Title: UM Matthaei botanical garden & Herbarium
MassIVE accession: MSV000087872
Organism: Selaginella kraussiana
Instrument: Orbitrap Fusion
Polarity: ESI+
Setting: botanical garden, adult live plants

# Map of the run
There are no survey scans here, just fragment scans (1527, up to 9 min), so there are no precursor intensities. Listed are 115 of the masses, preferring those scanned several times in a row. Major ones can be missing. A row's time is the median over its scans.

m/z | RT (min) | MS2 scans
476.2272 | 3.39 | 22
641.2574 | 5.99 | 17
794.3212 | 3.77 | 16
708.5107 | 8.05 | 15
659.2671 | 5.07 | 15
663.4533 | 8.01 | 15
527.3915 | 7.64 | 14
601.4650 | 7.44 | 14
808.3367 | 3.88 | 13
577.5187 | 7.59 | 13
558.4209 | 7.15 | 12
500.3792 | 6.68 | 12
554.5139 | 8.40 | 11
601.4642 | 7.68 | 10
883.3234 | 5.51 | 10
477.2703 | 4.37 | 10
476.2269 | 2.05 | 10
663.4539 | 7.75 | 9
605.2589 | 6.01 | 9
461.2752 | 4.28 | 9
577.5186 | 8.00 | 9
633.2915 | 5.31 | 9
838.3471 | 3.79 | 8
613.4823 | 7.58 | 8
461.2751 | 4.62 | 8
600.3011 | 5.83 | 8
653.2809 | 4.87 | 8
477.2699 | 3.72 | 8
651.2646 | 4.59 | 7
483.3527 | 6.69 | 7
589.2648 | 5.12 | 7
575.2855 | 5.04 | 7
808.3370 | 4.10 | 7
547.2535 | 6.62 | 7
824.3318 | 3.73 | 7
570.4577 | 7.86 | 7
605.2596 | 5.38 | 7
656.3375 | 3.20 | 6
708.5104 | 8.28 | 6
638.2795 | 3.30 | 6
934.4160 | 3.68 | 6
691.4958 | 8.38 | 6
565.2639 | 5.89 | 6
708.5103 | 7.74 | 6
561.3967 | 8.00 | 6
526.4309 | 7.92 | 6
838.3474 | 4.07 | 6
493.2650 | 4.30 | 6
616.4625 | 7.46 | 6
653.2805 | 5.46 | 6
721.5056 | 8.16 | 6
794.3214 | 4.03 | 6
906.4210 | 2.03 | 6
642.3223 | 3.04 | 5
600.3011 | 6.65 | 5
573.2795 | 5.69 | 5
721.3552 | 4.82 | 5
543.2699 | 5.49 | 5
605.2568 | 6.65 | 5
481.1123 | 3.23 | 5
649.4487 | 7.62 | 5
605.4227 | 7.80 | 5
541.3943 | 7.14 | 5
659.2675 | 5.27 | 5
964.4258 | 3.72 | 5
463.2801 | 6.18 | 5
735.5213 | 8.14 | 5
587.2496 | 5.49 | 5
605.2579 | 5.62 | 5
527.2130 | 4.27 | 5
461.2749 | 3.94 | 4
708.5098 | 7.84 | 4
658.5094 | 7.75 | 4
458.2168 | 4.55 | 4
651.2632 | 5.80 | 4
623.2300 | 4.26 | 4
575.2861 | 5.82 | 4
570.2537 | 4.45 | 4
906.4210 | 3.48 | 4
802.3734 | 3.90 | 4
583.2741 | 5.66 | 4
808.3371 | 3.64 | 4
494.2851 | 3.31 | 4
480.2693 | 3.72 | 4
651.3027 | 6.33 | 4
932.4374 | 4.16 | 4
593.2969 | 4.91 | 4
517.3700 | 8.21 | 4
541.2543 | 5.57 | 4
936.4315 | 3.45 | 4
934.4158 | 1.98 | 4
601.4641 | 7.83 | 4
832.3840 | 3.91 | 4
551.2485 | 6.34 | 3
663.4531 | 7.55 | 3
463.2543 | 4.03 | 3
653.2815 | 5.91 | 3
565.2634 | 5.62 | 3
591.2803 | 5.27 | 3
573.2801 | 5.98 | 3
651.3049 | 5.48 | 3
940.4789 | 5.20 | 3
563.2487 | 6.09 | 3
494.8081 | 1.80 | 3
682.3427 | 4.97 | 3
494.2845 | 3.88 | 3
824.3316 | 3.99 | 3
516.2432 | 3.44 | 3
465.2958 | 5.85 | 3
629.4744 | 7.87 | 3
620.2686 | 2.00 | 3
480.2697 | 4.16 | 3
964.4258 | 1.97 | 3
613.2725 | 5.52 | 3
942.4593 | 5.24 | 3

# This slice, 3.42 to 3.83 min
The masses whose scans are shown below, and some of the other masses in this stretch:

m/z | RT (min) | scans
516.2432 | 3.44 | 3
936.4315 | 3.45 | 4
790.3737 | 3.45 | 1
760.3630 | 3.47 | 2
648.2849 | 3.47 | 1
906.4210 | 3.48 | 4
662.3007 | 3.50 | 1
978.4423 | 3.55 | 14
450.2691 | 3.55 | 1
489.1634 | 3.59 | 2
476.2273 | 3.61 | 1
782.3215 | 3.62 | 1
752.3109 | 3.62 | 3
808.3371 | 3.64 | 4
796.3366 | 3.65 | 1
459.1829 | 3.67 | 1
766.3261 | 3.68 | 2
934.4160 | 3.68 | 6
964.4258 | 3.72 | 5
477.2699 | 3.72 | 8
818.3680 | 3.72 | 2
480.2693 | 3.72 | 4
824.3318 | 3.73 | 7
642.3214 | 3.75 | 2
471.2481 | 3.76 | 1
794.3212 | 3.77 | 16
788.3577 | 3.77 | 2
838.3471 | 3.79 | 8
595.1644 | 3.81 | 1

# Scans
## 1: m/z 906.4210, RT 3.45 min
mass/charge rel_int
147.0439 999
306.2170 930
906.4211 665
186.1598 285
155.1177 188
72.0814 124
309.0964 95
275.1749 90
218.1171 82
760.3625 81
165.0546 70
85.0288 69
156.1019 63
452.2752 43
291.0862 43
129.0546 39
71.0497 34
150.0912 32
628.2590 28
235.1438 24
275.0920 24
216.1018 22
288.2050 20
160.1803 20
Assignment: Best ion formula, uncertain: C44H64N3O17+. Estimated probability 0.53.
Peak formulas, by exact mass:
  m/z 72.0814 C4H10N+
  m/z 85.0288 C4H5O2+
  m/z 147.0439 C9H7O2+
  m/z 155.1177 C8H15N2O+
  m/z 156.1019 C8H14NO2+
  m/z 165.0546 C9H9O3+
  m/z 186.1598 C9H20N3O+
  m/z 218.1171 C13H16NO2+
  m/z 275.1749 C16H23N2O2+
  m/z 291.0862 C15H15O6+
  m/z 306.2170 C17H28N3O2+
  m/z 309.0964 C15H17O7+
  m/z 452.2752 C23H38N3O6+
  m/z 906.4211 precursor

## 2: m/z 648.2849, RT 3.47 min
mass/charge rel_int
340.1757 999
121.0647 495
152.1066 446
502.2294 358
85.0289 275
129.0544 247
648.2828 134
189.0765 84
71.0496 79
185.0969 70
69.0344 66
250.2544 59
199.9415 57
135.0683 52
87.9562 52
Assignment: Likely formula C29H45NO15 ([M+H]+, ion C29H46NO15+). Estimated probability 0.90. Likely class: Organooxygen compounds.
Peak formulas, by exact mass:
  m/z 69.0344 C4H5O+
  m/z 71.0496 C4H7O+
  m/z 85.0289 C4H5O2+
  m/z 121.0647 C8H9O+
  m/z 129.0544 C6H9O3+
  m/z 152.1066 C9H14NO+
  m/z 185.0969 C13H13O+
  m/z 189.0765 C8H13O5+
  m/z 250.2544 C17H32N+
  m/z 340.1757 C17H26NO6+
  m/z 502.2294 C23H36NO11+
  m/z 648.2828 precursor

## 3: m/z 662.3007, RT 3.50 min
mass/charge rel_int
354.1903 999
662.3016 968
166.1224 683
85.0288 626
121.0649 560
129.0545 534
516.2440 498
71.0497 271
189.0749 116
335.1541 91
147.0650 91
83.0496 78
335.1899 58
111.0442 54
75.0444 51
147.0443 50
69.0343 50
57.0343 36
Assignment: Precursor loses C6H10O4 to 516.2440. Fragments with one fitting formula: 121.0649 C8H9O+, 111.0442 C6H7O2+, 85.0288 C4H5O2+, 83.0496 C5H7O+, 75.0444 C3H7O2+, 71.0497 C4H7O+, 69.0343 C4H5O+.

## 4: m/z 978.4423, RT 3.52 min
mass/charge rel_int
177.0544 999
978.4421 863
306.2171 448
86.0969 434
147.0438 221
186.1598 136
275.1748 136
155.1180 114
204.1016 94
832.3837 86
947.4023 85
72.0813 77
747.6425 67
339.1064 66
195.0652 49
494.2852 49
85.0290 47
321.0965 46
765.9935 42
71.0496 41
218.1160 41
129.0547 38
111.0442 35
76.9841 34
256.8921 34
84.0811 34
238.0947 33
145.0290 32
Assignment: Fragments with one fitting formula: 86.0969 C5H12N+, 72.0813 C4H10N+. Possible markers: 86.0969 (leucine or isoleucine immonium).

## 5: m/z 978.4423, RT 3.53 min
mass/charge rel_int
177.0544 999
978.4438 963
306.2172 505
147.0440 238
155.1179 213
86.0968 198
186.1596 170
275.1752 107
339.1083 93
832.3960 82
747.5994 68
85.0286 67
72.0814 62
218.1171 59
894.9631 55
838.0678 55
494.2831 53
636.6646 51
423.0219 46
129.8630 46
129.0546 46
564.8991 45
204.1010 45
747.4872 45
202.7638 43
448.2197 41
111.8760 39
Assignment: Best ion formula, uncertain: C47H68N3O19+. Estimated probability 0.53.
Peak formulas, by exact mass:
  m/z 72.0814 C4H10N+
  m/z 85.0286 C4H5O2+
  m/z 86.0968 C5H12N+
  m/z 129.0546 C6H9O3+
  m/z 147.0440 C9H7O2+
  m/z 155.1179 C8H15N2O+
  m/z 177.0544 C10H9O3+
  m/z 186.1596 C9H20N3O+
  m/z 204.1010 C12H14NO2+
  m/z 218.1171 C13H16NO2+
  m/z 275.1752 C16H23N2O2+
  m/z 306.2172 C17H28N3O2+
  m/z 339.1083 C16H19O8+
  m/z 448.2197 C20H34NO10+
  m/z 832.3960 C39H62NO18+
  m/z 978.4438 precursor

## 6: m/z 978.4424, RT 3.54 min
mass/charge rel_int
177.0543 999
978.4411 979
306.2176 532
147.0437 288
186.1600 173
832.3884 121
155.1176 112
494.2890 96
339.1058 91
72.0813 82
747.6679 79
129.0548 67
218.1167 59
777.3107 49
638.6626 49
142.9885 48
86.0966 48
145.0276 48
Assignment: Best ion formula, uncertain: C47H68N3O19+. Estimated probability 0.53.
Peak formulas, by exact mass:
  m/z 72.0813 C4H10N+
  m/z 86.0966 C5H12N+
  m/z 129.0548 C6H9O3+
  m/z 147.0437 C9H7O2+
  m/z 155.1176 C8H15N2O+
  m/z 177.0543 C10H9O3+
  m/z 186.1600 C9H20N3O+
  m/z 218.1167 C13H16NO2+
  m/z 306.2176 C17H28N3O2+
  m/z 777.3107 C37H49N2O16+
  m/z 832.3884 C41H58N3O15+
  m/z 978.4411 precursor

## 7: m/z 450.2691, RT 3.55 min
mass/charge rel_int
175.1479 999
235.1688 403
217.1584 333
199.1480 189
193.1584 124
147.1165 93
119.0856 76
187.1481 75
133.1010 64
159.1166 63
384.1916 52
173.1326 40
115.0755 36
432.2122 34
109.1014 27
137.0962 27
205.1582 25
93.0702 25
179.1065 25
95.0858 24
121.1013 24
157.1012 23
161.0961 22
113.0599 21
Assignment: Likely formula C21H36O9 ([M+NH4]+, ion C21H40NO9+). Estimated probability 0.98.
Peak formulas, by exact mass:
  m/z 119.0856 C9H11+
  m/z 133.1010 C10H13+
  m/z 147.1165 C11H15+
  m/z 159.1166 C12H15+
  m/z 175.1479 C13H19+
  m/z 187.1481 C14H19+
  m/z 193.1584 C13H21O+
  m/z 199.1480 C15H19+
  m/z 217.1584 C15H21O+
  m/z 235.1688 C15H23O2+

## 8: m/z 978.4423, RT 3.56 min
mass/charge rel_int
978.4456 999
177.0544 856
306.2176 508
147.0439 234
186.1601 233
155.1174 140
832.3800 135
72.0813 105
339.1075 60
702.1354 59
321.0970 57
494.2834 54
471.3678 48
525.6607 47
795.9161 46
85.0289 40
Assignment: Best ion formula, uncertain: C47H68N3O19+. Estimated probability 0.53.
Peak formulas, by exact mass:
  m/z 72.0813 C4H10N+
  m/z 85.0289 C4H5O2+
  m/z 147.0439 C9H7O2+
  m/z 155.1174 C8H15N2O+
  m/z 177.0544 C10H9O3+
  m/z 186.1601 C9H20N3O+
  m/z 306.2176 C17H28N3O2+
  m/z 321.0970 C16H17O7+
  m/z 339.1075 C16H19O8+
  m/z 471.3678 C27H51O6+
  m/z 494.2834 C37H36N+
  m/z 978.4456 precursor

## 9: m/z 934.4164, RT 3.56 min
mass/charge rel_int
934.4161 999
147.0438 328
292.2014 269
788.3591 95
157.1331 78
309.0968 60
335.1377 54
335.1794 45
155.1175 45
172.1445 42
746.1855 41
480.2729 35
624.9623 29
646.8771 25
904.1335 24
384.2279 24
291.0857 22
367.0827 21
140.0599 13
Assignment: Best ion formula, uncertain: C45H64N3O18+. Estimated probability 0.70.
Peak formulas, by exact mass:
  m/z 147.0438 C9H7O2+
  m/z 155.1175 C8H15N2O+
  m/z 157.1331 C8H17N2O+
  m/z 172.1445 C8H18N3O+
  m/z 291.0857 C15H15O6+
  m/z 292.2014 C16H26N3O2+
  m/z 309.0968 C15H17O7+
  m/z 335.1377 C20H19N2O3+
  m/z 335.1794 C26H23+
  m/z 384.2279 C22H30N3O3+
  m/z 788.3591 C39H54N3O14+
  m/z 934.4161 precursor

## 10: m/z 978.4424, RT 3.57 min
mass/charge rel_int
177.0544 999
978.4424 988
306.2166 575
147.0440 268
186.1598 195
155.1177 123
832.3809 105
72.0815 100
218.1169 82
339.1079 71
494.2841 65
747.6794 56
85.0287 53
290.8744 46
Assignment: Best ion formula, uncertain: C47H68N3O19+. Estimated probability 0.53.
Peak formulas, by exact mass:
  m/z 72.0815 C4H10N+
  m/z 85.0287 C4H5O2+
  m/z 147.0440 C9H7O2+
  m/z 155.1177 C8H15N2O+
  m/z 177.0544 C10H9O3+
  m/z 186.1598 C9H20N3O+
  m/z 218.1169 C13H16NO2+
  m/z 306.2166 C17H28N3O2+
  m/z 339.1079 C16H19O8+
  m/z 978.4424 precursor

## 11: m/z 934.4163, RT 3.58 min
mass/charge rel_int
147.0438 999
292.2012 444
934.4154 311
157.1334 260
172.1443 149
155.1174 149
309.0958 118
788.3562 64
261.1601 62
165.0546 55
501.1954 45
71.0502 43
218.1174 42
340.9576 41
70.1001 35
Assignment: Best ion formula, uncertain: C45H64N3O18+. Estimated probability 0.70.
Peak formulas, by exact mass:
  m/z 71.0502 C4H7O+
  m/z 147.0438 C9H7O2+
  m/z 155.1174 C8H15N2O+
  m/z 157.1334 C8H17N2O+
  m/z 165.0546 C9H9O3+
  m/z 172.1443 C8H18N3O+
  m/z 218.1174 C13H16NO2+
  m/z 261.1601 C15H21N2O2+
  m/z 292.2012 C16H26N3O2+
  m/z 934.4154 precursor

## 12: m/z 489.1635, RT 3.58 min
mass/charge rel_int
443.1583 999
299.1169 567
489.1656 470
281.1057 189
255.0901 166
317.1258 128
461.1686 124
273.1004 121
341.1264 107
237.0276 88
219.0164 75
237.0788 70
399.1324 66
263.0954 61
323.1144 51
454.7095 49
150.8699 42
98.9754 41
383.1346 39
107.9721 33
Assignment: Precursor loses CO to 461.1686, CH2O2 to 443.1583. Formula candidates: C18H33O13S+, score 0.44; C25H26N2NaO7+, score 0.21; C21H30ClN2O9+, score 0.09.

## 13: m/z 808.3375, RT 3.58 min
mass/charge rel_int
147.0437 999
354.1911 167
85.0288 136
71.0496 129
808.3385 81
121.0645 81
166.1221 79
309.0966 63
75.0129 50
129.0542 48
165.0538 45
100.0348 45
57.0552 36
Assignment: Best ion formula, uncertain: C39H54NO17+. Estimated probability 0.84.
Peak formulas, by exact mass:
  m/z 71.0496 C4H7O+
  m/z 85.0288 C4H5O2+
  m/z 121.0645 C8H9O+
  m/z 129.0542 C6H9O3+
  m/z 147.0437 C9H7O2+
  m/z 166.1221 C10H16NO+
  m/z 309.0966 C15H17O7+
  m/z 354.1911 C18H28NO6+
  m/z 808.3385 precursor

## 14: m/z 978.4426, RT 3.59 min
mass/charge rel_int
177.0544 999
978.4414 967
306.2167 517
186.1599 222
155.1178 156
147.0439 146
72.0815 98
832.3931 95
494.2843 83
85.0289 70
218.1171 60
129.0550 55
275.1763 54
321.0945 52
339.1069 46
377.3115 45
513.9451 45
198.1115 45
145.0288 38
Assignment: Best ion formula, uncertain: C47H68N3O19+. Estimated probability 0.53.
Peak formulas, by exact mass:
  m/z 72.0815 C4H10N+
  m/z 85.0289 C4H5O2+
  m/z 129.0550 C6H9O3+
  m/z 147.0439 C9H7O2+
  m/z 155.1178 C8H15N2O+
  m/z 177.0544 C10H9O3+
  m/z 186.1599 C9H20N3O+
  m/z 218.1171 C13H16NO2+
  m/z 275.1763 C16H23N2O2+
  m/z 306.2167 C17H28N3O2+
  m/z 321.0945 C11H17N2O9+
  m/z 339.1069 C16H19O8+
  m/z 978.4414 precursor

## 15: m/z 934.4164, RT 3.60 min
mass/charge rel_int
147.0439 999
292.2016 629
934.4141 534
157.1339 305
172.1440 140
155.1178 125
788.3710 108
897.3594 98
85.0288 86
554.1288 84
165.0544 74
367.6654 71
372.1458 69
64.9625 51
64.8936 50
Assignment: Best ion formula, uncertain: C45H64N3O18+. Estimated probability 0.70.
Peak formulas, by exact mass:
  m/z 85.0288 C4H5O2+
  m/z 147.0439 C9H7O2+
  m/z 155.1178 C8H15N2O+
  m/z 157.1339 C8H17N2O+
  m/z 165.0544 C9H9O3+
  m/z 172.1440 C8H18N3O+
  m/z 292.2016 C16H26N3O2+
  m/z 372.1458 C20H22NO6+
  m/z 554.1288 C27H24NO12+
  m/z 788.3710 C37H58NO17+
  m/z 934.4141 precursor

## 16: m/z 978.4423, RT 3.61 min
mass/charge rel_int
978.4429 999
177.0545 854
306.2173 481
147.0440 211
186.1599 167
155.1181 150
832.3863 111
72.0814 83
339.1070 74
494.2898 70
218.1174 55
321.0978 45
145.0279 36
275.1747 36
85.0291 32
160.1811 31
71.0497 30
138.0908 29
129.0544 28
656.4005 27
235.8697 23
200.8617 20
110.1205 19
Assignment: Best ion formula, uncertain: C47H68N3O19+. Estimated probability 0.53.
Peak formulas, by exact mass:
  m/z 72.0814 C4H10N+
  m/z 145.0279 C9H5O2+
  m/z 147.0440 C9H7O2+
  m/z 155.1181 C8H15N2O+
  m/z 177.0545 C10H9O3+
  m/z 186.1599 C9H20N3O+
  m/z 218.1174 C13H16NO2+
  m/z 275.1747 C16H23N2O2+
  m/z 306.2173 C17H28N3O2+
  m/z 321.0978 C16H17O7+
  m/z 339.1070 C16H19O8+
  m/z 494.2898 C30H40NO5+
  m/z 832.3863 C41H58N3O15+
  m/z 978.4429 precursor

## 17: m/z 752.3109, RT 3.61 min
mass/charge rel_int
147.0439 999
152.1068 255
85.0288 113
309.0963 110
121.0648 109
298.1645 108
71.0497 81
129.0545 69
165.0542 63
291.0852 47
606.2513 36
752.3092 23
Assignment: Likely formula C36H49NO16 ([M+H]+, ion C36H50NO16+). Estimated probability 0.94.
Peak formulas, by exact mass:
  m/z 71.0497 C4H7O+
  m/z 85.0288 C4H5O2+
  m/z 121.0648 C8H9O+
  m/z 129.0545 C6H9O3+
  m/z 147.0439 C9H7O2+
  m/z 152.1068 C9H14NO+
  m/z 165.0542 C9H9O3+
  m/z 291.0852 C15H15O6+
  m/z 298.1645 C15H24NO5+
  m/z 309.0963 C15H17O7+
  m/z 752.3092 precursor

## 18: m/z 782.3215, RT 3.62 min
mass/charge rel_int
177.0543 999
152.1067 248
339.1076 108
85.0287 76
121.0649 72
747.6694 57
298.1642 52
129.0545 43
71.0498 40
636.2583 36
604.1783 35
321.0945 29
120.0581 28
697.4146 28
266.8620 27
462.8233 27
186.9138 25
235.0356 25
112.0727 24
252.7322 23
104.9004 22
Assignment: Fragments with one fitting formula: 121.0649 C8H9O+, 85.0287 C4H5O2+.

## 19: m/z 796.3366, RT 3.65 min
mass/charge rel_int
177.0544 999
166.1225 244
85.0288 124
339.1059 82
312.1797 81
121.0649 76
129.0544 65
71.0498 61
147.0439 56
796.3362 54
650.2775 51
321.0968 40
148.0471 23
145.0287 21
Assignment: Likely formula C38H53NO17 ([M+H]+, ion C38H54NO17+). Estimated probability 0.97.
Peak formulas, by exact mass:
  m/z 71.0498 C4H7O+
  m/z 85.0288 C4H5O2+
  m/z 121.0649 C8H9O+
  m/z 129.0544 C6H9O3+
  m/z 147.0439 C9H7O2+
  m/z 166.1225 C10H16NO+
  m/z 177.0544 C10H9O3+
  m/z 312.1797 C16H26NO5+
  m/z 796.3362 precursor

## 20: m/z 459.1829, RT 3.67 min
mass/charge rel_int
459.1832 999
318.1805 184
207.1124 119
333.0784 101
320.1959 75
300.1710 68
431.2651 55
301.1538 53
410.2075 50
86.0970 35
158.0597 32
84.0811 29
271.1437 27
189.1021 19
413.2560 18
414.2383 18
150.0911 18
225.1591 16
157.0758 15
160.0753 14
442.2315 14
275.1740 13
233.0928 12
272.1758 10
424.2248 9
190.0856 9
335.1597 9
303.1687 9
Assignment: Fragments with one fitting formula: 157.0758 C10H9N2+, 86.0970 C5H12N+, 84.0811 C5H10N+. Possible markers: 86.0970 (leucine or isoleucine immonium), 84.0811 (lysine or pipecolate immonium).

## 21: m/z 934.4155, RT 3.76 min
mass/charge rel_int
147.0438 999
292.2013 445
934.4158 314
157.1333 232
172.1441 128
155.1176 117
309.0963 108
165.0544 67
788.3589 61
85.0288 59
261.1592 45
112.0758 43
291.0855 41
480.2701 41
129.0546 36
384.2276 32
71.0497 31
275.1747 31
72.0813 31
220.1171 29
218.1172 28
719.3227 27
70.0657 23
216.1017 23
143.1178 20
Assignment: Best ion formula, uncertain: C45H64N3O18+. Estimated probability 0.70.
Peak formulas, by exact mass:
  m/z 85.0288 C4H5O2+
  m/z 112.0758 C6H10NO+
  m/z 147.0438 C9H7O2+
  m/z 155.1176 C8H15N2O+
  m/z 157.1333 C8H17N2O+
  m/z 165.0544 C9H9O3+
  m/z 172.1441 C8H18N3O+
  m/z 261.1592 C15H21N2O2+
  m/z 292.2013 C16H26N3O2+
  m/z 309.0963 C15H17O7+
  m/z 788.3589 C39H54N3O14+
  m/z 934.4158 precursor

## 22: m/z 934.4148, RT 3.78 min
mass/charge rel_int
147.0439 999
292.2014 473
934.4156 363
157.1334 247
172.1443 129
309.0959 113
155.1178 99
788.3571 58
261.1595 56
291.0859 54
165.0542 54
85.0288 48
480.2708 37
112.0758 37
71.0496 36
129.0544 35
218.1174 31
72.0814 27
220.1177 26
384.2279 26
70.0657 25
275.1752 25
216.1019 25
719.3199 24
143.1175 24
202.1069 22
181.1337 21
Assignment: Best ion formula, uncertain: C45H64N3O18+. Estimated probability 0.70.
Peak formulas, by exact mass:
  m/z 85.0288 C4H5O2+
  m/z 147.0439 C9H7O2+
  m/z 155.1178 C8H15N2O+
  m/z 157.1334 C8H17N2O+
  m/z 165.0542 C9H9O3+
  m/z 172.1443 C8H18N3O+
  m/z 261.1595 C15H21N2O2+
  m/z 291.0859 C15H15O6+
  m/z 292.2014 C16H26N3O2+
  m/z 934.4156 precursor

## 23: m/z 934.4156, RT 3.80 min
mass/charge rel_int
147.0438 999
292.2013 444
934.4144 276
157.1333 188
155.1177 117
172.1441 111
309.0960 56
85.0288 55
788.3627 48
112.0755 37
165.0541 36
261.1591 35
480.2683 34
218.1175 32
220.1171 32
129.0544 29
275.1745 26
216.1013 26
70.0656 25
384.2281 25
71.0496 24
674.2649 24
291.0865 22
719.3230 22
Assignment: Best ion formula, uncertain: C45H64N3O18+. Estimated probability 0.70.
Peak formulas, by exact mass:
  m/z 85.0288 C4H5O2+
  m/z 147.0438 C9H7O2+
  m/z 155.1177 C8H15N2O+
  m/z 157.1333 C8H17N2O+
  m/z 172.1441 C8H18N3O+
  m/z 292.2013 C16H26N3O2+
  m/z 788.3627 C39H54N3O14+
  m/z 934.4144 precursor

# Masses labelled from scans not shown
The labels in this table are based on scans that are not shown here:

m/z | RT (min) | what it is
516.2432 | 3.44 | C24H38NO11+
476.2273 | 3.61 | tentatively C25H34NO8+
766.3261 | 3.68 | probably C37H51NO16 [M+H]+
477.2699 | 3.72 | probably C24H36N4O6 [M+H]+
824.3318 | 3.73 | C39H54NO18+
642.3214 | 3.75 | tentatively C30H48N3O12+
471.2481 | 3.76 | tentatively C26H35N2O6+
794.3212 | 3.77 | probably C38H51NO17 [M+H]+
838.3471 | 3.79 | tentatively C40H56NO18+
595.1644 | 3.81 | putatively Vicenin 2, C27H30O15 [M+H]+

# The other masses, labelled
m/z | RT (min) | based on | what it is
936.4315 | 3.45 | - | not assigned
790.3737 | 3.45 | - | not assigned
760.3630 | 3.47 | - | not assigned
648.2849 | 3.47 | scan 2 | probably C29H45NO15 [M+H]+
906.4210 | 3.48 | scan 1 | tentatively C44H64N3O17+
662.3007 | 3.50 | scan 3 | not assigned
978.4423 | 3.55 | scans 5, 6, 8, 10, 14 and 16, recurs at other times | tentatively C47H68N3O19+ (perhaps background, or a peak's tail)
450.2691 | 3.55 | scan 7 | probably C21H36O9 [M+NH4]+
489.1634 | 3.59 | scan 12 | not assigned
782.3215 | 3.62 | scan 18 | not assigned
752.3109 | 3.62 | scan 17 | probably C36H49NO16 [M+H]+
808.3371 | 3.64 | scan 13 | tentatively C39H54NO17+
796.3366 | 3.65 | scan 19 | probably C38H53NO17 [M+H]+
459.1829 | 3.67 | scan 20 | not assigned
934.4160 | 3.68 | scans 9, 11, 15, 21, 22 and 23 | tentatively C45H64N3O18+
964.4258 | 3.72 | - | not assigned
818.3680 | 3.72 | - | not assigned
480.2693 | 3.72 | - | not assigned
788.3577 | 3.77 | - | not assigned